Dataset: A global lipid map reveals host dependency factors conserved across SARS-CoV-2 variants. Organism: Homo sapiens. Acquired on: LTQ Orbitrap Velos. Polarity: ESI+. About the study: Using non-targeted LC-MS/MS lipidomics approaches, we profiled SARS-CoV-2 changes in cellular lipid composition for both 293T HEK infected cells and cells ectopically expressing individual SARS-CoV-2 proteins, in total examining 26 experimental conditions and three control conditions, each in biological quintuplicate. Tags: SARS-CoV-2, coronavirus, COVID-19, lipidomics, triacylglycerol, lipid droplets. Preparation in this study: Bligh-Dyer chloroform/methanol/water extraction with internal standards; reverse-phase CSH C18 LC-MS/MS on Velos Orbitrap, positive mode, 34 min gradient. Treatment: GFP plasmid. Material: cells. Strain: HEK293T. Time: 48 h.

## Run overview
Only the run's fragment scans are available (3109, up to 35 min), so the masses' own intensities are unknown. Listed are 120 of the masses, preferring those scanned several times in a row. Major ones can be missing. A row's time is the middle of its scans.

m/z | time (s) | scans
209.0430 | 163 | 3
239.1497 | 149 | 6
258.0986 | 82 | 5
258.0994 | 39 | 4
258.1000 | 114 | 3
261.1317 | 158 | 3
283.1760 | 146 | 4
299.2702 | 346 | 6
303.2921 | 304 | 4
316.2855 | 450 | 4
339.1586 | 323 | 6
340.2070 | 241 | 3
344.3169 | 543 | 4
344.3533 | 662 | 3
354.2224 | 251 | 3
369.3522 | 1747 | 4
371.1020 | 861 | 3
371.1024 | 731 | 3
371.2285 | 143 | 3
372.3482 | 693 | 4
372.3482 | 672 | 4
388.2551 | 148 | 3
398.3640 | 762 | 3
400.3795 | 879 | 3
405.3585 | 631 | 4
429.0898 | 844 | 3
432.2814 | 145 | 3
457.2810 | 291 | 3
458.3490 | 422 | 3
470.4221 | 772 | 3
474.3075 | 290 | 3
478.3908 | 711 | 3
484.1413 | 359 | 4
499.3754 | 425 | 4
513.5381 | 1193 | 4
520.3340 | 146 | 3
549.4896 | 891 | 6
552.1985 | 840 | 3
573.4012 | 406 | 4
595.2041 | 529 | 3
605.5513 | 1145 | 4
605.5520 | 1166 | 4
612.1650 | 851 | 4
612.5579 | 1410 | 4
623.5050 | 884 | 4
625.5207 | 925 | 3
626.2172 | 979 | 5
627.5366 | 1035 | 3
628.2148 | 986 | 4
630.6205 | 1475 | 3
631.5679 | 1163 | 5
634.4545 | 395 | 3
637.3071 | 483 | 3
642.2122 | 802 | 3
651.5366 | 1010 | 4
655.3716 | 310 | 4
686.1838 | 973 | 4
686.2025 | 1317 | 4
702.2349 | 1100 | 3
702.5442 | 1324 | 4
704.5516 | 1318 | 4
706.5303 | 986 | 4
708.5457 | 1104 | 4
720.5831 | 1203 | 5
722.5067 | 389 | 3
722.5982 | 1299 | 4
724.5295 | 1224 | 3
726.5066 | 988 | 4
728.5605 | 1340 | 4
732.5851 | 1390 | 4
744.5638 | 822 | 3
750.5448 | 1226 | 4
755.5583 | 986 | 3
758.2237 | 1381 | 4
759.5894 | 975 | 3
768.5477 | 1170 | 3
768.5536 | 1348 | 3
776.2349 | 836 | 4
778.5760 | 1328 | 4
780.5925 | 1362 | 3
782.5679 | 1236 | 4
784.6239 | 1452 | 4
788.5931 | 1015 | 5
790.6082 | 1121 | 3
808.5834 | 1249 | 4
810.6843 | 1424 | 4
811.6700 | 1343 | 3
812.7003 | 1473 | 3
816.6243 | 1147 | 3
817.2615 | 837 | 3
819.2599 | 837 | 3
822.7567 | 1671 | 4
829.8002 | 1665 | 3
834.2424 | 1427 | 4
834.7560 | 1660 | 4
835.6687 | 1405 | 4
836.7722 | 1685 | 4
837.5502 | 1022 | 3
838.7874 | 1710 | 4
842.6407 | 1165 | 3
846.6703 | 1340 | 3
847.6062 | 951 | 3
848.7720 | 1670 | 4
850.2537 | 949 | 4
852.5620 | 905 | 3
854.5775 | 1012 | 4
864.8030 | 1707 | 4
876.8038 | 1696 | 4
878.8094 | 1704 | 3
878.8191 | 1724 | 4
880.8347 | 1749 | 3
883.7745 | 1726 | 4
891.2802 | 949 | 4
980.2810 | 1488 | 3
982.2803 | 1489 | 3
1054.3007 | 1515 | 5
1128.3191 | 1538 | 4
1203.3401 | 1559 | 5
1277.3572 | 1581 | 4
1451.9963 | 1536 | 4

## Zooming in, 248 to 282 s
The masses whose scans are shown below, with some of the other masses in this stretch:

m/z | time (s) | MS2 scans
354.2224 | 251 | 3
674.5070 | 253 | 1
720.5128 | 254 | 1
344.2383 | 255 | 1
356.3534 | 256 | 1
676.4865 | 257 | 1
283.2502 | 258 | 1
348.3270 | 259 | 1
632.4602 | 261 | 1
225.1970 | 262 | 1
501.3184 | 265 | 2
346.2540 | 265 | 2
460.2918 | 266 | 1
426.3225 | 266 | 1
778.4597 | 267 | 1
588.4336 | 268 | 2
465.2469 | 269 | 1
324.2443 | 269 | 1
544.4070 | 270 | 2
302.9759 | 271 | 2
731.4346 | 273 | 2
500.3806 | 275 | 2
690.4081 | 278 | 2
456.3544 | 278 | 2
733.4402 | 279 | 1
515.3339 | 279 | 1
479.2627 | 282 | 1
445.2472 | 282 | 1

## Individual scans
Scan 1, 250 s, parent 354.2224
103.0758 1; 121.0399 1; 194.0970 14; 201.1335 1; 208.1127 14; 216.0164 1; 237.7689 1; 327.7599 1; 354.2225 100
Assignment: Ion formula probably C26H28N+.
Fragment ions: 354.2225 precursor; 208.1127 C15H14N+; 194.0970 C14H12N+
Structure candidates for C26H27N [M+H]+, most likely first: CC1(C)c2ccccc2N(c2ccc3c(c2)CCCCC3)c2ccccc21 (0.14); Cc1ccc(N2c3ccccc3CCCc3ccccc32)c2c1CCCC2 (0.08); not listed (0.78)

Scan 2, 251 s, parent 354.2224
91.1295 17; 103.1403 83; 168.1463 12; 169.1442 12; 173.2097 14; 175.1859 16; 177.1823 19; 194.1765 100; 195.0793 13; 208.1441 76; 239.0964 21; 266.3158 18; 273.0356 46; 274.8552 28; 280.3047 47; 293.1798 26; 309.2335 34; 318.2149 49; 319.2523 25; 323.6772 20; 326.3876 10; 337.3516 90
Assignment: Ion formula probably C26H28N+. This scan alone may not settle the call. Some main peaks are unassigned, so the spectrum may be mixed.

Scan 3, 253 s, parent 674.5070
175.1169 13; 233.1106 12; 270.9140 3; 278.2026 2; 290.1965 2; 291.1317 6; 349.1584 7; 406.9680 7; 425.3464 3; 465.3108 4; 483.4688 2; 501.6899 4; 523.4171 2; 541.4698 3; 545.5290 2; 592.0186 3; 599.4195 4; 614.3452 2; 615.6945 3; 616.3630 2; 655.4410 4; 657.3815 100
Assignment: Ion formula C33H72NO12+; adduct and structure open. This scan alone may not settle the call. Some main peaks are unassigned, so the spectrum may be mixed.

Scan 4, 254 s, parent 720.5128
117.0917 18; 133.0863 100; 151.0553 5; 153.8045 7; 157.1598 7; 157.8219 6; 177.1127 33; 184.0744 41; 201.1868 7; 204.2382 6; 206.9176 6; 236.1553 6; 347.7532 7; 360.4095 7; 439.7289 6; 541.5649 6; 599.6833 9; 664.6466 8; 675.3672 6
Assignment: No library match. Candidate ion formulas, none certain: C45H71NO4P+ 0.16. Fragments with one fitting formula: 133.0863 C6H13O3+, 117.0917 C6H13O2+. Often a marker: 133.0863 (polyethylene glycol unit); isomers are possible.

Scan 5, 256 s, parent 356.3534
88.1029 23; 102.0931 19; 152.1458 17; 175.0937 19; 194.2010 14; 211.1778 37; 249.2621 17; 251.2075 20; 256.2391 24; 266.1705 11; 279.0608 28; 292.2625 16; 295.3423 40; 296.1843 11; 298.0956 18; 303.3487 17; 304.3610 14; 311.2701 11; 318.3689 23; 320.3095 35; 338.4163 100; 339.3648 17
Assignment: Ion formula probably C22H46NO2+. Some main peaks are unassigned, so the spectrum may be mixed.

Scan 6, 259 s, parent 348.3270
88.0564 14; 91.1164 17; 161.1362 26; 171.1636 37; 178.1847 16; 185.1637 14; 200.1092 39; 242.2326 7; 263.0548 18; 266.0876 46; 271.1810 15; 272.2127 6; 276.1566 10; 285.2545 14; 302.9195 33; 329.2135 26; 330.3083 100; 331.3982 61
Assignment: Ion formula C23H42NO+; adduct and structure open. This scan alone may not settle the call. Some main peaks are unassigned, so the spectrum may be mixed.

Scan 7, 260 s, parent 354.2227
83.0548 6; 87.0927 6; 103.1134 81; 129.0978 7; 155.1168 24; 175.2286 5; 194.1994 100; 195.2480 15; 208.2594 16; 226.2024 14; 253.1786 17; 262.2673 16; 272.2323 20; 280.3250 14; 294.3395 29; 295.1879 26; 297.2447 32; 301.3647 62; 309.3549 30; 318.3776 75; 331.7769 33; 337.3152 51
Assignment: Ion formula probably C26H28N+. This scan alone may not settle the call. Some main peaks are unassigned, so the spectrum may be mixed.

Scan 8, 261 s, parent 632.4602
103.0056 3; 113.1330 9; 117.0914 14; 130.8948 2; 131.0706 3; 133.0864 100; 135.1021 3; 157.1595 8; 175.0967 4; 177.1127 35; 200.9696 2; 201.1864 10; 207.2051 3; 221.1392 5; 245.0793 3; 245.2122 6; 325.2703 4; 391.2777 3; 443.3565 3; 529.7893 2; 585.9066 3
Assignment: [M+NH4]+ of C30H62O12; best candidate, uncertain: CCCCCCCCOCCOCCOCCOCCOCCOCCOCCOCCOCCOCCOCCO. Likely class: Organooxygen compounds.
Fragment ions: 245.2122 C14H29O3+; 221.1392 C10H21O5+; 201.1864 C12H25O2+; 177.1127 C8H17O4+; 175.0967 C8H15O4+; 157.1595 C10H21O+; 133.0864 C6H13O3+; 117.0914 C6H13O2+; 113.1330 C8H17+
Structure candidates for C30H62O12 [M+NH4]+, most likely first: CCCCCCCCOCCOCCOCCOCCOCCOCCOCCOCCOCCOCCOCCO (0.65); not listed (0.35)

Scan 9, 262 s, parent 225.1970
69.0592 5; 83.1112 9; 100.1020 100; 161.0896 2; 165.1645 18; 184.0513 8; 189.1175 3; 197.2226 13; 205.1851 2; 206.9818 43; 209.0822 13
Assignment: Ion formula probably C13H25N2O+. This scan alone may not settle the call. Some main peaks are unassigned, so the spectrum may be mixed.

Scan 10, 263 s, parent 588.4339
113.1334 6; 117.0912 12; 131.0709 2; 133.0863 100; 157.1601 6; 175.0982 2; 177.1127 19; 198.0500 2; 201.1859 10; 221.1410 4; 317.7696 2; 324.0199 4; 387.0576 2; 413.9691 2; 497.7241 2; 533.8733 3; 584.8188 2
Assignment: [M+NH4]+ of C28H58O11; best candidate, uncertain: CCCCCCCCOCCOCCOCCOCCOCCOCCOCCOCCOCCOCCO. Likely class: Organooxygen compounds.
Fragment ions: 201.1859 C12H25O2+; 177.1127 C8H17O4+; 157.1601 C10H21O+; 133.0863 C6H13O3+; 117.0912 C6H13O2+; 113.1334 C8H17+
Structure candidates for C28H58O11 [M+NH4]+, most likely first: CCCCCCCCOCCOCCOCCOCCOCCOCCOCCOCCOCCOCCO (0.60); CCCCC(CC)COCCOCCOCCOCCOCCOCCOCCOCCOCCOCCO (0.05); not listed (0.35)

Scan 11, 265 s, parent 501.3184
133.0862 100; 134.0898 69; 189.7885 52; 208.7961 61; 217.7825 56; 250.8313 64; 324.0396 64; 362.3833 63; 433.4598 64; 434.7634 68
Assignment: Ion formula C25H45N2O8+; adduct and structure open. Another ion of the same compound would help confirm this.

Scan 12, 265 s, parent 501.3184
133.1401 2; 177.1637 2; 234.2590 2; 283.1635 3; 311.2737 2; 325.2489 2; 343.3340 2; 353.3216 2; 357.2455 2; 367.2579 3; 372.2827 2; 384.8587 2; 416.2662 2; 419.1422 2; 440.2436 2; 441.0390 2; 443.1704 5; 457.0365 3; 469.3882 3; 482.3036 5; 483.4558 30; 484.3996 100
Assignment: Ion formula C25H45N2O8+; adduct and structure open. Another ion of the same compound would help confirm this. Some main peaks are unassigned, so the spectrum may be mixed.

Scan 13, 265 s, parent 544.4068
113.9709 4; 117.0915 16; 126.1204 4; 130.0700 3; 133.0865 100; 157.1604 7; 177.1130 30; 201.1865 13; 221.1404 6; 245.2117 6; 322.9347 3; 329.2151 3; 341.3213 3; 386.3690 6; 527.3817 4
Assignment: [M+NH4]+ of C26H54O10; best candidate, uncertain: CCCCCCCCOCCOCCOCCOCCOCCOCCOCCOCCOCCO. Likely class: Organooxygen compounds.
Fragment ions: 245.2117 C14H29O3+; 201.1865 C12H25O2+; 177.1130 C8H17O4+; 133.0865 C6H13O3+; 117.0915 C6H13O2+
Structure candidates for C26H54O10 [M+NH4]+, most likely first: CCCCCCCCOCCOCCOCCOCCOCCOCCOCCOCCOCCO (0.54); CCCCC(CC)COCCOCCOCCOCCOCCOCCOCCOCCOCCO (0.06); not listed (0.40)

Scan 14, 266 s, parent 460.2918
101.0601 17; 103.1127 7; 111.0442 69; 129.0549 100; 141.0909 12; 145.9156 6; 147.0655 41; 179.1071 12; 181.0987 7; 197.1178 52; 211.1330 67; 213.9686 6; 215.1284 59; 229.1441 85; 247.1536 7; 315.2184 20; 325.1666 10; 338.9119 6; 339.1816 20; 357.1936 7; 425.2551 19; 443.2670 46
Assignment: Ion formula C23H42NO8+; adduct and structure open.
Fragment ions: 425.2551 C23H37O7+ loss of H2O + NH3; 315.2184 C17H31O5+; 229.1441 C12H21O4+; 215.1284 C11H19O4+; 211.1330 C12H19O3+; 197.1178 C11H17O3+; 179.1071 C11H15O2+; 147.0655 C6H11O4+; 141.0909 C8H13O2+; 129.0549 C6H9O3+; 111.0442 C6H7O2+; 103.1127 C6H15O+; 101.0601 C5H9O2+

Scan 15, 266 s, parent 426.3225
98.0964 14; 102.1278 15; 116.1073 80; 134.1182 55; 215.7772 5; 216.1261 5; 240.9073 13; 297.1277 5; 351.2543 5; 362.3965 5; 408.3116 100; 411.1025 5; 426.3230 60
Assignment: Ion formula C24H44NO5+; adduct and structure open.
Fragment ions: 426.3230 precursor; 408.3116 C24H42NO4+ loss of H2O; 351.2543 C21H35O4+ loss of C3H9NO; 134.1182 C6H16NO2+; 116.1073 C6H14NO+; 102.1278 C6H16N+; 98.0964 C6H12N+

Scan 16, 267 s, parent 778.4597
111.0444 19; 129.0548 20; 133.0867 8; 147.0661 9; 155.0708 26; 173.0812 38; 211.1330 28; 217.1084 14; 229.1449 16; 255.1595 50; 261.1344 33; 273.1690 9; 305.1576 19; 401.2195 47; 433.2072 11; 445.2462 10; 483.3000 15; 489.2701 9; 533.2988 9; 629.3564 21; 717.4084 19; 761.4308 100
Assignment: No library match. No confident formula. Fragments with one fitting formula: 155.0708 C8H11O3+, 147.0661 C6H11O4+, 133.0867 C6H13O3+, 129.0548 C6H9O3+, 111.0444 C6H7O2+.

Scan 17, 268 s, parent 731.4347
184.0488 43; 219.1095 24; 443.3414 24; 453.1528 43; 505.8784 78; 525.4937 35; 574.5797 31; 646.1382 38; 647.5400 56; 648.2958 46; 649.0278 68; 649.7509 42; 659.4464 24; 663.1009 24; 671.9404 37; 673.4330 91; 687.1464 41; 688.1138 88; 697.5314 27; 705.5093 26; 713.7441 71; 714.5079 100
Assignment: Ion formula probably C36H63N2O13+. Another ion of the same compound would help confirm this. Some main peaks are unassigned, so the spectrum may be mixed.

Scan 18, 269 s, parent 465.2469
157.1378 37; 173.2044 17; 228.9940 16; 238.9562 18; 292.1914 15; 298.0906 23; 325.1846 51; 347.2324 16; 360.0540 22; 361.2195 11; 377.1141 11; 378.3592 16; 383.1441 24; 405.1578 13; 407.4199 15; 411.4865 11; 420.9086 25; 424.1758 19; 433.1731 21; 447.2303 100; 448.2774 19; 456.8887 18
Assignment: Ion formula C23H38NaO8+; adduct and structure open. Another ion of the same compound would help confirm this. Some main peaks are unassigned, so the spectrum may be mixed.

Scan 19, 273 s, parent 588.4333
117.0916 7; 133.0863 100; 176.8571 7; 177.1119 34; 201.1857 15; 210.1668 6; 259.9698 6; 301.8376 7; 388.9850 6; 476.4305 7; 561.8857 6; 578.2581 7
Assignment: [M+NH4]+ of C28H58O11; best candidate, uncertain: CCCCCCCCOCCOCCOCCOCCOCCOCCOCCOCCOCCOCCO. Likely class: Organooxygen compounds.
Fragment ions: 201.1857 C12H25O2+; 177.1119 C8H17O4+; 133.0863 C6H13O3+; 117.0916 C6H13O2+
Structure candidates for C28H58O11 [M+NH4]+, most likely first: CCCCCCCCOCCOCCOCCOCCOCCOCCOCCOCCOCCOCCO (0.57); CCCCC(CC)COCCOCCOCCOCCOCCOCCOCCOCCOCCOCCO (0.05); not listed (0.38)

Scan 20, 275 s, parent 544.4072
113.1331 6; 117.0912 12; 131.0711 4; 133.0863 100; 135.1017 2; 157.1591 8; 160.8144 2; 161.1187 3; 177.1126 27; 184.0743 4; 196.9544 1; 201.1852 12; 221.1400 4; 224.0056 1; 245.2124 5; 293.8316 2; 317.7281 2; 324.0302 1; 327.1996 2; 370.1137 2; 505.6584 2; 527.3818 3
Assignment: [M+NH4]+ of C26H54O10; best candidate, uncertain: CCCCCCCCOCCOCCOCCOCCOCCOCCOCCOCCOCCO. Likely class: Organooxygen compounds.
Fragment ions: 245.2124 C14H29O3+; 201.1852 C12H25O2+; 177.1126 C8H17O4+; 157.1591 C10H21O+; 133.0863 C6H13O3+; 117.0912 C6H13O2+; 113.1331 C8H17+
Structure candidates for C26H54O10 [M+NH4]+, most likely first: CCCCCCCCOCCOCCOCCOCCOCCOCCOCCOCCOCCO (0.54); CCCCC(CC)COCCOCCOCCOCCOCCOCCOCCOCCOCCO (0.06); not listed (0.40)

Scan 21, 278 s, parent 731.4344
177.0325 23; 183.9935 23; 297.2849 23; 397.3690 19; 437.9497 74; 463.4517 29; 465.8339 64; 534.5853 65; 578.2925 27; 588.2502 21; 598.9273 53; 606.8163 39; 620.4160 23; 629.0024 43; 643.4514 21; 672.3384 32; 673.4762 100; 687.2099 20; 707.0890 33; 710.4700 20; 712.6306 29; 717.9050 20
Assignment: Ion formula probably C36H63N2O13+. Another ion of the same compound would help confirm this. Some main peaks are unassigned, so the spectrum may be mixed.

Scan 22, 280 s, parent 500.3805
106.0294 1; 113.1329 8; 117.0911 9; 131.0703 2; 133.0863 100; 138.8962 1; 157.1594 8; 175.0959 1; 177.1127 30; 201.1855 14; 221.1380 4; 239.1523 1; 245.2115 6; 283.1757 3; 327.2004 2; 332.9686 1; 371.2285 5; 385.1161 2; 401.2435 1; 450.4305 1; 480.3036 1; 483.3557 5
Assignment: Ion C24H54NO9+, likely [M+NH4]+ of C24H50O9; structure open. Likely class: Organooxygen compounds.
Fragment ions: 483.3557 C24H51O9+ loss of NH3; 371.2285 C16H35O9+; 245.2115 C14H29O3+; 201.1855 C12H25O2+; 177.1127 C8H17O4+; 157.1594 C10H21O+; 133.0863 C6H13O3+; 117.0911 C6H13O2+; 113.1329 C8H17+
Structure candidates for C24H50O9 [M+NH4]+, most likely first: CCCCCCCCOCCOCCOCCOCCOCCOCCOCCOCCO (0.47); CCCCC(CC)COCCOCCOCCOCCOCCOCCOCCOCCO (0.09); not listed (0.44)

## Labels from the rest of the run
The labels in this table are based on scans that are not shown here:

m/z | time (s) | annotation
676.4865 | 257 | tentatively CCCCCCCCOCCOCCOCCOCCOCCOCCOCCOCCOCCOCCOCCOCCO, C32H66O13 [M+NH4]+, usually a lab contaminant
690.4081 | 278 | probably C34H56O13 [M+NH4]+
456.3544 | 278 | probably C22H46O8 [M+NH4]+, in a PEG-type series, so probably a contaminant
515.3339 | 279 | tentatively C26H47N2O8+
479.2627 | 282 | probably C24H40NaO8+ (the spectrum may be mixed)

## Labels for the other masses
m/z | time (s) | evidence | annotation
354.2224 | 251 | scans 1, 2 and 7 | tentatively C26H28N+
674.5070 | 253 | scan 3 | probably C33H72NO12+ (the spectrum may be mixed)
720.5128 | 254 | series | likely a PEG-type polymer or detergent, one of a series 44.026 Da apart in neutral mass
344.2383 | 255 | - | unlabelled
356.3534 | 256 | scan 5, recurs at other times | tentatively C22H46NO2+ (the spectrum may be mixed) (perhaps background, or a peak's tail)
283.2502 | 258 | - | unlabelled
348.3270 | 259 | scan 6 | probably C23H42NO+ (the spectrum may be mixed)
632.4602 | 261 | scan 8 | tentatively CCCCCCCCOCCOCCOCCOCCOCCOCCOCCOCCOCCOCCOCCO, C30H62O12 [M+NH4]+, usually a lab contaminant
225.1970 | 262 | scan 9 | tentatively C13H25N2O+ (the spectrum may be mixed)
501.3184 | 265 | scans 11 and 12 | probably C25H45N2O8+
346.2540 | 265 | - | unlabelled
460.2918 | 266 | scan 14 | C23H42NO8+
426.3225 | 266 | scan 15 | C24H44NO5+
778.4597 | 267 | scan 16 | unlabelled
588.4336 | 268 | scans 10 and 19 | tentatively CCCCCCCCOCCOCCOCCOCCOCCOCCOCCOCCOCCOCCO, C28H58O11 [M+NH4]+, usually a lab contaminant
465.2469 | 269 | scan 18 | probably C23H38NaO8+ (the spectrum may be mixed)
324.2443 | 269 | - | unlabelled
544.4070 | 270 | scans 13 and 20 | tentatively CCCCCCCCOCCOCCOCCOCCOCCOCCOCCOCCOCCO, C26H54O10 [M+NH4]+, usually a lab contaminant
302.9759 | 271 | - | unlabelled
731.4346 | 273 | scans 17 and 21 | tentatively C36H63N2O13+ (the spectrum may be mixed)
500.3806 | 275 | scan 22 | probably C24H50O9 [M+NH4]+, in a PEG-type series, so probably a contaminant
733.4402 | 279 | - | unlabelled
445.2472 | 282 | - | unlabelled